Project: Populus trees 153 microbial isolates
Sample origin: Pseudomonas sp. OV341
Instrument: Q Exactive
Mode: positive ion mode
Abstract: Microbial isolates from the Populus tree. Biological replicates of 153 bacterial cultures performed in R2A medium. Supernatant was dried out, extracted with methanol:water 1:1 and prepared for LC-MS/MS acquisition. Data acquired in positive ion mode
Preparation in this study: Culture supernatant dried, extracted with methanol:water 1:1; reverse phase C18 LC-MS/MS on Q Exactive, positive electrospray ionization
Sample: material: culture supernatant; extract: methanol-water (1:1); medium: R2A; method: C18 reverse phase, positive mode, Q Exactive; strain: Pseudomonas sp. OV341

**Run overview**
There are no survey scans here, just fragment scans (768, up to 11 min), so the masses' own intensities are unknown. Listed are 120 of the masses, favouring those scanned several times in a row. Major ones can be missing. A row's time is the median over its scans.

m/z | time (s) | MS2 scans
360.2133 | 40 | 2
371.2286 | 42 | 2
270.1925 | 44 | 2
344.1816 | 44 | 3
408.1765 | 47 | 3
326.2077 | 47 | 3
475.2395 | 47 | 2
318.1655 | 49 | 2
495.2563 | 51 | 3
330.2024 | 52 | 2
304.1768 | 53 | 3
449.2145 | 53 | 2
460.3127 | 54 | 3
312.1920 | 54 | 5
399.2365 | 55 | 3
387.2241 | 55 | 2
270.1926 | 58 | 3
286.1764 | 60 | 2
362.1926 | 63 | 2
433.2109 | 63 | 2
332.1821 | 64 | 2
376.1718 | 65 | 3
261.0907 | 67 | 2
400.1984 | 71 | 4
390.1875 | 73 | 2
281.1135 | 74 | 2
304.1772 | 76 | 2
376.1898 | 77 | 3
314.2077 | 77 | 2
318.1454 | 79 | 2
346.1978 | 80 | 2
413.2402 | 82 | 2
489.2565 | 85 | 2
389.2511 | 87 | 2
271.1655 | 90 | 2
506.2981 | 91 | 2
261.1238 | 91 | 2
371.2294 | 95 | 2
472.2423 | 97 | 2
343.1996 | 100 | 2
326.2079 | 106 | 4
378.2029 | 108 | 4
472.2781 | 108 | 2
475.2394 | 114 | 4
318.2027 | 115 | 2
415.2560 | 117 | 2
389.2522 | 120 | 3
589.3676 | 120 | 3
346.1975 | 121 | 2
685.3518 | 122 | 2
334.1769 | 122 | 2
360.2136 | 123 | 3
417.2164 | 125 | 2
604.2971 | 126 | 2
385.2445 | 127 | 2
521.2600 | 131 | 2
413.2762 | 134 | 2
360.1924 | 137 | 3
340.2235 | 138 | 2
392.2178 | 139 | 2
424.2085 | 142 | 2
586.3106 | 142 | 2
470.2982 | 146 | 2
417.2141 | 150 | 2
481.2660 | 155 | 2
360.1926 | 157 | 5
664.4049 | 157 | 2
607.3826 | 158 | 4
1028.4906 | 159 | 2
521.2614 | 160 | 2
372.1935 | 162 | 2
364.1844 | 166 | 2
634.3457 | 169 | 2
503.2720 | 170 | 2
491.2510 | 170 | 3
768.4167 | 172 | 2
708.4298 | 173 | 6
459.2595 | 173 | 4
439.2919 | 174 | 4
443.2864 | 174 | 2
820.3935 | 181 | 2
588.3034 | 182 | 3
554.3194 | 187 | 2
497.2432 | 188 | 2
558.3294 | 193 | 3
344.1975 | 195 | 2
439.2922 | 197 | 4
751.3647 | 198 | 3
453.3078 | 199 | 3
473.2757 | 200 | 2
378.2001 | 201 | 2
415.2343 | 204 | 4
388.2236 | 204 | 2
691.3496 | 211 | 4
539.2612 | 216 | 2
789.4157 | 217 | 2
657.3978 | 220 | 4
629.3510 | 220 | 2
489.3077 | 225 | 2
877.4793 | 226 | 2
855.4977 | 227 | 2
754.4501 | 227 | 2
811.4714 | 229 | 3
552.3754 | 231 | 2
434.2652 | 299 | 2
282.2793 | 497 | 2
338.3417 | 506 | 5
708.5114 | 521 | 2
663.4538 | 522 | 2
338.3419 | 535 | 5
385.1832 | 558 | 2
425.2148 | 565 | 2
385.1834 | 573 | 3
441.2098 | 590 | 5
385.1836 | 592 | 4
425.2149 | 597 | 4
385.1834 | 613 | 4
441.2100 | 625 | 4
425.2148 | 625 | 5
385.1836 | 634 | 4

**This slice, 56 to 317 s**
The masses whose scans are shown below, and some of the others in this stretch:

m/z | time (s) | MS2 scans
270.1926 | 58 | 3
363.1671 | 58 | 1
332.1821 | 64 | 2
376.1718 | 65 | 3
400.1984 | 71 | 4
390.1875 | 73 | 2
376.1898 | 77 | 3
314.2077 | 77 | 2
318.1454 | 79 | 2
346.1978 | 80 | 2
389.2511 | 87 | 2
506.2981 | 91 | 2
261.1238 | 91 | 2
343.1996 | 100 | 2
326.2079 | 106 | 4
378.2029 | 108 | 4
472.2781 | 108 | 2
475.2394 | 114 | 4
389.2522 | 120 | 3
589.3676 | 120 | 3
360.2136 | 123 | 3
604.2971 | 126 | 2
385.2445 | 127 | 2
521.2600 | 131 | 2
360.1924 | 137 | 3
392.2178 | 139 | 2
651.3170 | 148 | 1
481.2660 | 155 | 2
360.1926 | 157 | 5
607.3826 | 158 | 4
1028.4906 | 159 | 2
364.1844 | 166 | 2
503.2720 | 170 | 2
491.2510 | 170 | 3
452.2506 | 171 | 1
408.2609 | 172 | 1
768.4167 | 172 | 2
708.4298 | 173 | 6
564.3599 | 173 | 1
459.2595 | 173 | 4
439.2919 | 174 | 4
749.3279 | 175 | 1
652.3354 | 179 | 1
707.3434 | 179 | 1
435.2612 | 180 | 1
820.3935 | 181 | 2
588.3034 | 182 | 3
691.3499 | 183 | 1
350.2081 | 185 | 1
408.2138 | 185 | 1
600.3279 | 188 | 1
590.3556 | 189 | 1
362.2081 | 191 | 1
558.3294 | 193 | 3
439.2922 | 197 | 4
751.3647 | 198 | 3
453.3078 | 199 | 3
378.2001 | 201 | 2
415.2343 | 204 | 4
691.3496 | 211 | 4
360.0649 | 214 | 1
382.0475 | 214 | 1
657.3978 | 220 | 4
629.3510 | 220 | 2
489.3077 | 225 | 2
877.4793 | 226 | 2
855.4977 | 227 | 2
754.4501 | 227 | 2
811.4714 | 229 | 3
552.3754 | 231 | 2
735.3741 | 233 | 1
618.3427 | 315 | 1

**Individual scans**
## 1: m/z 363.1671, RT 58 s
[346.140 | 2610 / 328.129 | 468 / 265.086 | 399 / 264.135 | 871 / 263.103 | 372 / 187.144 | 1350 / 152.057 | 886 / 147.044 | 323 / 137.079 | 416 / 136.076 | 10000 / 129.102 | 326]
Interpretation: Tentative composition C17H23N4O5+.
Assigned peaks:
136.076 C8H10NO+
187.144 C9H19N2O2+
264.135 C13H18N3O3+ (C4H5NO2 lost)
328.129 C17H18N3O4+ (H2O + NH3 lost)
346.140 C17H20N3O5+ (NH3 lost)

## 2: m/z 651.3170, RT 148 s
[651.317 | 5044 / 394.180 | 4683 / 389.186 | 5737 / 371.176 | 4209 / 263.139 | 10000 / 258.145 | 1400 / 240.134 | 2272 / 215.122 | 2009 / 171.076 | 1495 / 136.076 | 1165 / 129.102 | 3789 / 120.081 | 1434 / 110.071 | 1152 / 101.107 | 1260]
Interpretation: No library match. Formula: undetermined. Small ions: 171.076 C7H11N2O3+, 136.076 C8H10NO+, 110.071 C5H8N3+, 101.107 C5H13N2+.

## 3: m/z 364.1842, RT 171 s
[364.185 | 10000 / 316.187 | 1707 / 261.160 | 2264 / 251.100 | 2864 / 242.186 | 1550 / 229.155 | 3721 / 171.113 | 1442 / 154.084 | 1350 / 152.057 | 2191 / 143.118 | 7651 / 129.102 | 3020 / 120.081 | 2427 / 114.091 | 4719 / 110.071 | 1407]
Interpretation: C16H27N3NaO5+; most likely C16H27N3O5 as [M+Na]+. No structure assigned. This scan alone may not settle the call.
Assigned peaks:
110.071 C5H8N3+
114.091 C6H12NO+
143.118 C7H15N2O+
154.084 C6H13NNaO2+
171.113 C8H15N2O2+
229.155 C11H21N2O3+
242.186 C12H24N3O2+
251.100 C10H16N2NaO4+
261.160 C15H21N2O2+
316.187 C14H26N3O5+ (C2HNa lost)
364.185 C16H27N3NaO5+ (precursor)

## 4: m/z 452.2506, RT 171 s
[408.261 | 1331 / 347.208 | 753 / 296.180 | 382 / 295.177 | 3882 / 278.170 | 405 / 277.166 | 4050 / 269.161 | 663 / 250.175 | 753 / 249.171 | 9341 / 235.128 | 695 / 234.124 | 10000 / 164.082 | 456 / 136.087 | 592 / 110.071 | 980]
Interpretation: Tentative composition C21H34N5O6+.
Assigned peaks:
110.071 C5H8N3+
136.087 C7H10N3+
164.082 C8H10N3O+
234.124 C12H16N3O2+
249.171 C13H21N4O+
269.161 C12H21N4O3+
277.166 C14H21N4O2+
295.177 C14H23N4O3+
347.208 C18H27N4O3+
408.261 C20H34N5O4+ (CO2 lost)

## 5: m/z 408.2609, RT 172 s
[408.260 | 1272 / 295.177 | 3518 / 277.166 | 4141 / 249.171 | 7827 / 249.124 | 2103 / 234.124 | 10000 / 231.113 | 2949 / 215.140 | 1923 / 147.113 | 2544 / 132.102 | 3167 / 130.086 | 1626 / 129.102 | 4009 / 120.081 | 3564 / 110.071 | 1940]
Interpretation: C20H34N5O4+; most likely C20H33N5O4 as [M+H]+. No structure assigned.
Assigned peaks:
110.071 C5H8N3+
130.086 C6H12NO2+
132.102 C6H14NO2+
147.113 C6H15N2O2+
215.140 C10H19N2O3+
231.113 C13H15N2O2+
234.124 C12H16N3O2+
249.124 C13H17N2O3+
249.171 C13H21N4O+
277.166 C14H21N4O2+
295.177 C14H23N4O3+
408.260 C20H34N5O4+ (precursor)

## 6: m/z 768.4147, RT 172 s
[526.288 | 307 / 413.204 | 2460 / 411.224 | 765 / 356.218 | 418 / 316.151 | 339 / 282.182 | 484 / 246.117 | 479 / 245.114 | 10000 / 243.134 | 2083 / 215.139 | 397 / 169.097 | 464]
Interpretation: Tentative composition C35H58N7O12+.
Assigned peaks:
169.097 C8H13N2O2+
243.134 C11H19N2O4+
245.114 C10H17N2O5+
282.182 C14H24N3O3+

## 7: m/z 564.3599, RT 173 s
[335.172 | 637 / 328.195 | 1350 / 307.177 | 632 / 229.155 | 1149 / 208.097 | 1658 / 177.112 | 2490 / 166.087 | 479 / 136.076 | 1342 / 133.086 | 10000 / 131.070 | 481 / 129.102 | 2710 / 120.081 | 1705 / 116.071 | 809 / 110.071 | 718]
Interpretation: Likely dodecaethylene glycol, OCCOCCOCCOCCOCCOCCOCCOCCOCCOCCOCCOCCO (C24H50O13, [M+NH4]+). Class: Organooxygen compounds.
Chance of each structure for C24H50O13 [M+NH4]+:
dodecaethylene glycol, OCCOCCOCCOCCOCCOCCOCCOCCOCCOCCOCCOCCO (0.84)
none of these (0.16)
Assigned peaks:
131.070 C6H11O3+
133.086 C6H13O3+ (piece *CCOCCOCCO)
166.087 C9H12NO2+
177.112 C8H17O4+ (piece *CCOCCOCCOCCO)
208.097 C11H14NO3+

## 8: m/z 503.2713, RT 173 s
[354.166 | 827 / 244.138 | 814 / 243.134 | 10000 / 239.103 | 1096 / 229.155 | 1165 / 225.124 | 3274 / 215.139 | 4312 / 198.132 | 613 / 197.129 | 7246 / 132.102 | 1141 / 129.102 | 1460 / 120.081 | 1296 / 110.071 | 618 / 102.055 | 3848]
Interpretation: C22H39N4O9+; most likely C22H38N4O9 as [M+H]+. No structure assigned. This scan alone may not settle the call.
Assigned peaks:
102.055 C4H8NO2+
110.071 C5H8N3+
132.102 C6H14NO2+
197.129 C10H17N2O2+
215.139 C10H19N2O3+
225.124 C11H17N2O3+
229.155 C11H21N2O3+
239.103 C11H15N2O4+
243.134 C11H19N2O4+
354.166 C16H24N3O6+

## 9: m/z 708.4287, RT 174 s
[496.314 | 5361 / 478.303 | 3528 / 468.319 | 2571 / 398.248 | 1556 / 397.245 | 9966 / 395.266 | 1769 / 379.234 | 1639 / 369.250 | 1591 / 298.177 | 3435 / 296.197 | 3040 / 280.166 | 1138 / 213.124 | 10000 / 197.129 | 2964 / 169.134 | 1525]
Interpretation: [M+H]+ of C34H57N7O9; probably CC(C)C(NC(=O)C(NC(=O)C1CCCN1C(=O)C(N)C(C)O)C(C)C)C(=O)NC(C(=O)N1CCCC1C(=O)N1CCCC1C(=O)O)C(C)C or a near isomer. Class: Polypeptides.
Assigned peaks:
169.134 C9H17N2O+
197.129 C10H17N2O2+
213.124 C10H17N2O3+
280.166 C14H22N3O3+
296.197 C15H26N3O3+
369.250 C18H33N4O4+
496.314 C24H42N5O6+

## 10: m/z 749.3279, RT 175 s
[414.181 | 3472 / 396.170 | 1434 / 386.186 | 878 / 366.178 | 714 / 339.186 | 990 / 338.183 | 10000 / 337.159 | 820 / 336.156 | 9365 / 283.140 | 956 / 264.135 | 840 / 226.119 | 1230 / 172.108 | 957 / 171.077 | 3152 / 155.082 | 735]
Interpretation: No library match. Formula: undetermined. Small ions: 172.108 C7H14N3O2+, 171.077 C7H11N2O3+, 155.082 C7H11N2O2+.

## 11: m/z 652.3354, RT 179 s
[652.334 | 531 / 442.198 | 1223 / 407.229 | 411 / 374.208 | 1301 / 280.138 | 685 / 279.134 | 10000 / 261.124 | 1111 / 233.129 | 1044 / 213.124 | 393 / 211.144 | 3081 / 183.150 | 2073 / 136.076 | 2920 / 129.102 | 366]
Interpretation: [M+H]+ of C34H45N5O8; a weak lead is CC(C)CC(N)C(=O)N1CCCC1C(=O)NC(Cc1ccc(O)cc1)C(=O)N1CCCC1C(=O)NC(Cc1ccc(O)cc1)C(=O)O or something close to it.
Chance of each structure for C34H45N5O8 [M+H]+:
CC(C)CC(N)C(=O)N1CCCC1C(=O)NC(Cc1ccc(O)cc1)C(=O)N1CCCC1C(=O)NC(Cc1ccc(O)cc1)C(=O)O (0.24)
CCC(C)C(N)C(=O)N1CCCC1C(=O)NC(Cc1ccc(O)cc1)C(=O)N1CCCC1C(=O)NC(Cc1ccc(O)cc1)C(=O)O (in silico) (0.04)
none of these (0.72)
Assigned peaks:
136.076 C8H10NO+
183.150 C10H19N2O+
211.144 C11H19N2O2+
233.129 C13H17N2O2+
261.124 C14H17N2O3+
279.134 C14H19N2O4+
374.208 C20H28N3O4+
407.229 C20H31N4O5+
442.198 C23H28N3O6+
652.334 C34H46N5O8+ (precursor)

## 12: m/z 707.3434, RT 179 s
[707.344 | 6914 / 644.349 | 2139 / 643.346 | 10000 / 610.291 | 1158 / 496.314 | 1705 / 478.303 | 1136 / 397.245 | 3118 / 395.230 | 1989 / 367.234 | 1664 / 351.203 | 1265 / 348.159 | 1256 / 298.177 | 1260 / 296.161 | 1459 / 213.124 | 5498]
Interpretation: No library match. Formula: undetermined.

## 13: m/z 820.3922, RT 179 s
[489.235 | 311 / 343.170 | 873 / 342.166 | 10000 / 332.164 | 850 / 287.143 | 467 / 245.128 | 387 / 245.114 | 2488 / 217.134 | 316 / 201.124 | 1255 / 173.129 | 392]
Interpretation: Tentative composition C38H58N7O11S+.
Assigned peaks:
201.124 C9H17N2O3+
245.114 C10H17N2O5+

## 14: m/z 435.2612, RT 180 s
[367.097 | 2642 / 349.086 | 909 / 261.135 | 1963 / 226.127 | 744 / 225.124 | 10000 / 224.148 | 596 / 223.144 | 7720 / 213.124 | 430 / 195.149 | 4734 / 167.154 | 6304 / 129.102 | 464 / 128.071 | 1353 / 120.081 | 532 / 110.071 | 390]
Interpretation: C22H35N4O5+; most likely C22H34N4O5 as [M+H]+. No structure assigned.
Assigned peaks:
128.071 C6H10NO2+
167.154 C10H19N2+
195.149 C11H19N2O+
213.124 C10H17N2O3+
223.144 C12H19N2O2+
225.124 C11H17N2O3+
261.135 C13H17N4O2+

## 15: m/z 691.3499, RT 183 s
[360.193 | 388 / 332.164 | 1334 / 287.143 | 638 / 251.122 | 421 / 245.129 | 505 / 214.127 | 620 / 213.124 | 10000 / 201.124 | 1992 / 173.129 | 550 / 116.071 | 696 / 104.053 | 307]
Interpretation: Tentative composition C33H51N6O8S+. Class: Polypeptides.
Assigned peaks:
116.071 C5H10NO2+
173.129 C8H17N2O2+
201.124 C9H17N2O3+
213.124 C10H17N2O3+
245.129 C14H17N2O2+
251.122 C13H19N2OS+

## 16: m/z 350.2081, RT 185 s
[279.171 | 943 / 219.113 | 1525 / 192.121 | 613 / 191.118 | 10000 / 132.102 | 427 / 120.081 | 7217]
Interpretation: [M+H]+ of C18H27N3O4; a weak lead is Ala-Phe-Leu, CC(C)CC(NC(=O)C(Cc1ccccc1)NC(=O)C(C)N)C(=O)O or something close to it.
Chance of each structure for C18H27N3O4 [M+H]+:
Ala-Phe-Leu, CC(C)CC(NC(=O)C(Cc1ccccc1)NC(=O)C(C)N)C(=O)O (0.11)
Ala-Phe-Ile, CCC(C)C(NC(=O)C(Cc1ccccc1)NC(=O)C(C)N)C(=O)O (0.06)
none of these (0.83)
Assigned peaks:
132.102 C6H14NO2+
191.118 C11H15N2O+
219.113 C12H15N2O2+
279.171 C15H23N2O3+ (C3H5NO lost)

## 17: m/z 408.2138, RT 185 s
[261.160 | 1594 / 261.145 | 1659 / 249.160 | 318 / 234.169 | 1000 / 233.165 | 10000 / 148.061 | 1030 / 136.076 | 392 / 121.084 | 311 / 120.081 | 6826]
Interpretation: [M+H]+ of C20H29N3O6; a weak lead is Phe-Leu-Glu, CC(C)CC(NC(=O)C(N)Cc1ccccc1)C(=O)NC(CCC(=O)O)C(=O)O or something close to it. Class: Polypeptides.
Chance of each structure for C20H29N3O6 [M+H]+:
Phe-Leu-Glu, CC(C)CC(NC(=O)C(N)Cc1ccccc1)C(=O)NC(CCC(=O)O)C(=O)O (0.15)
Phe-Ile-Glu, CCC(C)C(NC(=O)C(N)Cc1ccccc1)C(=O)NC(CCC(=O)O)C(=O)O (0.11)
Ile-Phe-Glu, CCC(C)C(N)C(=O)NC(Cc1ccccc1)C(=O)NC(CCC(=O)O)C(=O)O (0.03)
none of these (0.71)
Assigned peaks:
148.061 C5H10NO4+
233.165 C14H21N2O+
261.145 C11H21N2O5+
261.160 C15H21N2O2+

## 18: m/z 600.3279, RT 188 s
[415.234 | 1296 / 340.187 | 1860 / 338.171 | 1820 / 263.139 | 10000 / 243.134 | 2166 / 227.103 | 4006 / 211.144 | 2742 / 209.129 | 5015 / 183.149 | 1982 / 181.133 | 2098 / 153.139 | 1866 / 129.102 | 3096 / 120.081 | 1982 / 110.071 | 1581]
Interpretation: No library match. Formula candidates: C32H46N3O8+, score 0.49. Small ions: 153.139 C9H17N2+, 110.071 C5H8N3+. Possible markers: 110.071 (histidine immonium).

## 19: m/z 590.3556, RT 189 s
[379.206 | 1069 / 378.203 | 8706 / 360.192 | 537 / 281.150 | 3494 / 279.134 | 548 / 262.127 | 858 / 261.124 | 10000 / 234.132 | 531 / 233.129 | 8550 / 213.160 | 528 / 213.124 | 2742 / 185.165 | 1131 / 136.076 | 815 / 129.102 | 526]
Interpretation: C30H48N5O7+; most likely C30H47N5O7 as [M+H]+. No structure assigned. Class: Polypeptides.
Assigned peaks:
136.076 C8H10NO+
185.165 C10H21N2O+
213.124 C10H17N2O3+
213.160 C11H21N2O2+
233.129 C13H17N2O2+
261.124 C14H17N2O3+
279.134 C14H19N2O4+
281.150 C14H21N2O4+
360.192 C19H26N3O4+
378.203 C19H28N3O5+

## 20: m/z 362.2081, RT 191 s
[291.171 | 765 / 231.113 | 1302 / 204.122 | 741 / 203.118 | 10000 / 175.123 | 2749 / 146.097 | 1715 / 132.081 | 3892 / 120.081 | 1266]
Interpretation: C19H28N3O4+; most likely C19H27N3O4 as [M+H]+. No structure assigned.
Assigned peaks:
132.081 C9H10N+
146.097 C10H12N+
175.123 C11H15N2+
203.118 C12H15N2O+
231.113 C13H15N2O2+
291.171 C16H23N2O3+ (C3H5NO lost)

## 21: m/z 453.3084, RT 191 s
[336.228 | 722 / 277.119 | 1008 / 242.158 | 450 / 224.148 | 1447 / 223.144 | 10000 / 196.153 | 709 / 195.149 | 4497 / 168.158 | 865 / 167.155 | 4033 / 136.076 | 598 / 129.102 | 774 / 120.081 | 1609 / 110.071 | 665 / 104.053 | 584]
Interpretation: Tentative composition C23H41N4O5+.
Assigned peaks:
110.071 C5H8N3+
136.076 C8H10NO+
167.155 C10H19N2+
195.149 C11H19N2O+
223.144 C12H19N2O2+
336.228 C18H30N3O3+

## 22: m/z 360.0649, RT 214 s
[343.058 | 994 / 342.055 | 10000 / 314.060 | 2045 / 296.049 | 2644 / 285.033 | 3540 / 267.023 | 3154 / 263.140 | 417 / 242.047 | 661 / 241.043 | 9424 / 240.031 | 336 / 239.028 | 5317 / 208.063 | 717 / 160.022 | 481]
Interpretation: Likely Indolokine A8, O=C(O)CNC(=O)C1=NC(C(=O)O)=C(c2c[nH]c3ccccc23)SC1 (C16H13N3O5S, [M+H]+). Class: Carboxylic acids and derivatives.
Chance of each structure for C16H13N3O5S [M+H]+:
Indolokine A8, O=C(O)CNC(=O)C1=NC(C(=O)O)=C(c2c[nH]c3ccccc23)SC1 (0.74)
none of these (0.26)
Assigned peaks:
160.022 C9H6NS+
239.028 C13H7N2OS+
241.043 C13H9N2OS+
285.033 C14H9N2O3S+ (piece *C(=O)C1=NC(C(=O)O)=C(c2c[nH]c3ccccc23)SC1)
296.049 C15H10N3O2S+ (CH2O2 + H2O lost)
314.060 C15H12N3O3S+ (CH2O2 lost)
342.055 C16H12N3O4S+ (H2O lost)

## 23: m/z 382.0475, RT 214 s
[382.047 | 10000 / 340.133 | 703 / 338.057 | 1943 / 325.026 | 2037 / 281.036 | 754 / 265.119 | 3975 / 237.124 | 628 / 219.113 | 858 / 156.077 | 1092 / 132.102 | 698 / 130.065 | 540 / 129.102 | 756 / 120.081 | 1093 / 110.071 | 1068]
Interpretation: Appears at about the same time as scan 22, and together they fit one molecule, C16H13N3O5S, as [M+H]+ there and [M+Na]+ here. That would make the ion C16H13N3NaO5S+.

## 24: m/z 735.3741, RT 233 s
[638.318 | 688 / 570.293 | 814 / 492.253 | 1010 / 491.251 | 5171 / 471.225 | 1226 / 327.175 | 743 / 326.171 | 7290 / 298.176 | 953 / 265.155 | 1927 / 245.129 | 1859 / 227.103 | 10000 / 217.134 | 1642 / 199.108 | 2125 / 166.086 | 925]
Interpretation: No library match. Formula candidates: C34H59N2O13S+, score 0.20.

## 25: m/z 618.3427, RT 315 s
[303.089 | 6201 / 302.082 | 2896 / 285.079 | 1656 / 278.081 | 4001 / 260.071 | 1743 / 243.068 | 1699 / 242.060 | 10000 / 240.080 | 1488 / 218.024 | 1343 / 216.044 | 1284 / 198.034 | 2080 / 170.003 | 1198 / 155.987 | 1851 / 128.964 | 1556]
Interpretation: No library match. Formula: undetermined.

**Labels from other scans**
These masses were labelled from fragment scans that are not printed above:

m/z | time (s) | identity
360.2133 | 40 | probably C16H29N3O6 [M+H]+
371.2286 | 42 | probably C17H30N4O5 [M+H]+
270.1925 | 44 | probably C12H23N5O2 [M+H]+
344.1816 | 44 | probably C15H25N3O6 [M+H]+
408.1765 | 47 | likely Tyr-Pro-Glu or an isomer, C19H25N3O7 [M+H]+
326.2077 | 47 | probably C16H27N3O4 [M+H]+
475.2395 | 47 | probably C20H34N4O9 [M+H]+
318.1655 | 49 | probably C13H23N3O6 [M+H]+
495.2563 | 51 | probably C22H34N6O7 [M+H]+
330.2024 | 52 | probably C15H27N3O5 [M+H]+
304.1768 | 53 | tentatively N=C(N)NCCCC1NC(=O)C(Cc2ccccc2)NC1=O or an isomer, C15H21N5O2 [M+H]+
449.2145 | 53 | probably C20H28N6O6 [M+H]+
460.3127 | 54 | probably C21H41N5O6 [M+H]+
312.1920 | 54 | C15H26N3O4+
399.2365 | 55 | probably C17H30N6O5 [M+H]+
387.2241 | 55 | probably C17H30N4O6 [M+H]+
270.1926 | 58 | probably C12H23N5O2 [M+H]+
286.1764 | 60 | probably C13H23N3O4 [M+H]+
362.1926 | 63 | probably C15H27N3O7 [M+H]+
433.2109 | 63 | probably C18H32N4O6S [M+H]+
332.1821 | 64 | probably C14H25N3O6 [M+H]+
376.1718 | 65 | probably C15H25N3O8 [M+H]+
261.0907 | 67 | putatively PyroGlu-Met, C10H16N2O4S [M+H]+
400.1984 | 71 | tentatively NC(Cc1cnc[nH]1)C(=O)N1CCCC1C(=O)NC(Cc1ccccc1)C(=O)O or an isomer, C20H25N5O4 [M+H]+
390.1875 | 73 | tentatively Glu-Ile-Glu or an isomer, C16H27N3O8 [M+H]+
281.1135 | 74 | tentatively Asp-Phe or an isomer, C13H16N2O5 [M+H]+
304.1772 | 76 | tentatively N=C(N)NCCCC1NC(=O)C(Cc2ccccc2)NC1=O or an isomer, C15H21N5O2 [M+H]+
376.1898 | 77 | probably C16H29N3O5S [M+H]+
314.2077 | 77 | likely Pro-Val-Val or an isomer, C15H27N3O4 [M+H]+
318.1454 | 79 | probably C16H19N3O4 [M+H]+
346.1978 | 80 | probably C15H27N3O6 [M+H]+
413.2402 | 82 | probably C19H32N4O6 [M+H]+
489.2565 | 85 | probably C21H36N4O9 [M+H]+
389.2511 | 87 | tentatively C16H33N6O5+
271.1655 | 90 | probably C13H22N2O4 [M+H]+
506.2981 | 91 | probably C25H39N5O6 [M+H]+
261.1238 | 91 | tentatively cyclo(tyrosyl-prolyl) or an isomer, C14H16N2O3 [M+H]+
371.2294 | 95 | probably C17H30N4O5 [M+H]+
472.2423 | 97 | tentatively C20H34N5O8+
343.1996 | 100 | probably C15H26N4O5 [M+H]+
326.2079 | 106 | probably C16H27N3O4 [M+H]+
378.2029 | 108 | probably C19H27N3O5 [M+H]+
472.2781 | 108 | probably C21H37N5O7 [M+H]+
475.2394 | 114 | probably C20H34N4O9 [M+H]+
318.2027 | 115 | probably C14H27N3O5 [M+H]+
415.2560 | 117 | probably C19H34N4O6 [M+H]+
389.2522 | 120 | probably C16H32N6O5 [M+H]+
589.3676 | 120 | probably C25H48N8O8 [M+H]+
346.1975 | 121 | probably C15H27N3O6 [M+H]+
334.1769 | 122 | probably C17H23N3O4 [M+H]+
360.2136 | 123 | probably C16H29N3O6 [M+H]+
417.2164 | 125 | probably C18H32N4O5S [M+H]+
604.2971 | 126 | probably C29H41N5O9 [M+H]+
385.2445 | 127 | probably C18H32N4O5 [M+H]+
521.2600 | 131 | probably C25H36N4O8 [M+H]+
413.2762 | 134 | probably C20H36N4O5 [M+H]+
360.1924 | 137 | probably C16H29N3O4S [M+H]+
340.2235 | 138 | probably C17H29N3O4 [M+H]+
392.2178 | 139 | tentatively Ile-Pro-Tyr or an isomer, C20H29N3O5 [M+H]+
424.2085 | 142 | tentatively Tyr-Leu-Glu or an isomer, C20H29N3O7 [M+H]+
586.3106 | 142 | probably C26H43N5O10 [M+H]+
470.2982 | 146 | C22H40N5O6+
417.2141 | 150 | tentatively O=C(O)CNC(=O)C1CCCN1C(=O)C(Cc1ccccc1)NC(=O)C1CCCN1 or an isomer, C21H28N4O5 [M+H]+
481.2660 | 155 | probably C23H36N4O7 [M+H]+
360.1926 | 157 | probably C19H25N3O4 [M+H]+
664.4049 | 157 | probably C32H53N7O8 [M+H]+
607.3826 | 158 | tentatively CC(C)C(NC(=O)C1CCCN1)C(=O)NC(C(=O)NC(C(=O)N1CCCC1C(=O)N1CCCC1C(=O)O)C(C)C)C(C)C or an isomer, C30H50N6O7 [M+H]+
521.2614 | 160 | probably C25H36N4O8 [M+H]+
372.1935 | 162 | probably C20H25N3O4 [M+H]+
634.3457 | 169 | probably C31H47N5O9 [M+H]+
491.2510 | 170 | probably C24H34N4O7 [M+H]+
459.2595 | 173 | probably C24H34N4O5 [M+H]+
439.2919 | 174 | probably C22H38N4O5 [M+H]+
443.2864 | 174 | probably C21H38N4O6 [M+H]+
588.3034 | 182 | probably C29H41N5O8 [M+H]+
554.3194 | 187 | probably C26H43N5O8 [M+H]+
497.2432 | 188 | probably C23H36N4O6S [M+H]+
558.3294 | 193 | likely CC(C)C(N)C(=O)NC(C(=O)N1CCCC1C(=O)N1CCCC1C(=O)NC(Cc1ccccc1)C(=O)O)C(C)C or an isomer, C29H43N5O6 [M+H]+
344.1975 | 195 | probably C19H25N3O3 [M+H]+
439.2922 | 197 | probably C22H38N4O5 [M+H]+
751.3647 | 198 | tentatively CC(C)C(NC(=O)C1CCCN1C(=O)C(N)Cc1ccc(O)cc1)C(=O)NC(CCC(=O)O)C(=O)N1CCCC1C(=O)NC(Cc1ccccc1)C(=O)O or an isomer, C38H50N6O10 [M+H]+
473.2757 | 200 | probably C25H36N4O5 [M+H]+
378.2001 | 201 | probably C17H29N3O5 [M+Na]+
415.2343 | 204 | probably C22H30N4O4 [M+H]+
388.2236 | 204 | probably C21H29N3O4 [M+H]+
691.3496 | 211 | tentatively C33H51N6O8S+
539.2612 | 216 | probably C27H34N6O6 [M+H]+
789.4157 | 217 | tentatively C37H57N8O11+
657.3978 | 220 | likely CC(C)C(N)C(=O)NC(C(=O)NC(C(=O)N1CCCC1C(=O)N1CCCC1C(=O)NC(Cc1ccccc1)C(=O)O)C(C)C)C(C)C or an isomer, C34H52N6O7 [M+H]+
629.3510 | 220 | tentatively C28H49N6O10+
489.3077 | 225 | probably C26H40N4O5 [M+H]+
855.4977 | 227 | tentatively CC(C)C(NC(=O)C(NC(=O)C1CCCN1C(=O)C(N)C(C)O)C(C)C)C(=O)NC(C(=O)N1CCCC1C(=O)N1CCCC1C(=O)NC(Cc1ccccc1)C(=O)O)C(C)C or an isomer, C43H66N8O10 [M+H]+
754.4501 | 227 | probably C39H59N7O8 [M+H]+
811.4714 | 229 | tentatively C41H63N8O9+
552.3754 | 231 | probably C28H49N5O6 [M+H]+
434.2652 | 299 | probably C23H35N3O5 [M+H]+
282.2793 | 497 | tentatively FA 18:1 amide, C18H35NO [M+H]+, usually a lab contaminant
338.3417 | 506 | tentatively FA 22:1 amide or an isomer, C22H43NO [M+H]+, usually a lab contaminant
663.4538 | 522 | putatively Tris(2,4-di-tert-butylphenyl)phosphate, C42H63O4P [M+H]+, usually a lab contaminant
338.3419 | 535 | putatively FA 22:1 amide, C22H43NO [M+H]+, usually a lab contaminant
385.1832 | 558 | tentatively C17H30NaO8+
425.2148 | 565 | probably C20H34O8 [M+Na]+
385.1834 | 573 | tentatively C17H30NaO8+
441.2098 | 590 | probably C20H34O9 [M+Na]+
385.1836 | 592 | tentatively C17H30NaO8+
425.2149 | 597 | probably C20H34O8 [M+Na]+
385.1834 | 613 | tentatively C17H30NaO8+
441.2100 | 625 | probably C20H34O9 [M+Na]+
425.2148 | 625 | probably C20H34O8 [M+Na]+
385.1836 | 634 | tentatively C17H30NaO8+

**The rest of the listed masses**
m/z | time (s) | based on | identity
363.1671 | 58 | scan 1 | tentatively C17H23N4O5+
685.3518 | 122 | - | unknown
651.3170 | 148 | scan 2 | unknown
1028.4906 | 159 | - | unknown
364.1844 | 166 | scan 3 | probably C16H27N3O5 [M+Na]+
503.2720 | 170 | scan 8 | probably C22H38N4O9 [M+H]+
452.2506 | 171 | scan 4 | tentatively C21H34N5O6+
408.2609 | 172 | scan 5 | probably C20H33N5O4 [M+H]+
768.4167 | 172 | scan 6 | tentatively C35H58N7O12+
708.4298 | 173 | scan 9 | likely CC(C)C(NC(=O)C(NC(=O)C1CCCN1C(=O)C(N)C(C)O)C(C)C)C(=O)NC(C(=O)N1CCCC1C(=O)N1CCCC1C(=O)O)C(C)C or an isomer, C34H57N7O9 [M+H]+
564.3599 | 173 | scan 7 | likely dodecaethylene glycol, C24H50O13 [M+NH4]+, usually a lab contaminant
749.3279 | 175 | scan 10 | unknown
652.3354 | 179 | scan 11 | tentatively CC(C)CC(N)C(=O)N1CCCC1C(=O)NC(Cc1ccc(O)cc1)C(=O)N1CCCC1C(=O)NC(Cc1ccc(O)cc1)C(=O)O or an isomer, C34H45N5O8 [M+H]+
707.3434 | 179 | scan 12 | unknown
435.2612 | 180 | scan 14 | probably C22H34N4O5 [M+H]+
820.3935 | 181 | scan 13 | tentatively C38H58N7O11S+
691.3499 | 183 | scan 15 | tentatively C33H51N6O8S+
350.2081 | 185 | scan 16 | tentatively Ala-Phe-Leu or an isomer, C18H27N3O4 [M+H]+
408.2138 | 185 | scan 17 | tentatively Phe-Leu-Glu or an isomer, C20H29N3O6 [M+H]+
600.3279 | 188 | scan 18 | unknown
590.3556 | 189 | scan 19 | probably C30H47N5O7 [M+H]+
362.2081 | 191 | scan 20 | probably C19H27N3O4 [M+H]+
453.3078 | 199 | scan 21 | tentatively C23H41N4O5+
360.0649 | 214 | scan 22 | likely Indolokine A8, C16H13N3O5S [M+H]+
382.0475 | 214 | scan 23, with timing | probably [M+Na]+ of the molecule that gives 360.0649 (likely Indolokine A8)
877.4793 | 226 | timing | probably [M+Na]+ of the molecule that gives 855.4977 (C43H66N8O10)
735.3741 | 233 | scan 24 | unknown
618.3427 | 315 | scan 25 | unknown
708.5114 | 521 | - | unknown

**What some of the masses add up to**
- At 214 s, 2 masses probably come from one molecule, likely Indolokine A8 (C16H13N3O5S): 360.0649 [M+H]+ and 382.0475 [M+Na]+.
- At 227 s, 2 masses probably come from one molecule, tentatively CC(C)C(NC(=O)C(NC(=O)C1CCCN1C(=O)C(N)C(C)O)C(C)C)C(=O)NC(C(=O)N1CCCC1C(=O)N1CCCC1C(=O)NC(Cc1ccccc1)C(=O)O)C(C)C or an isomer (C43H66N8O10): 855.4977 [M+H]+ and 877.4793 [M+Na]+.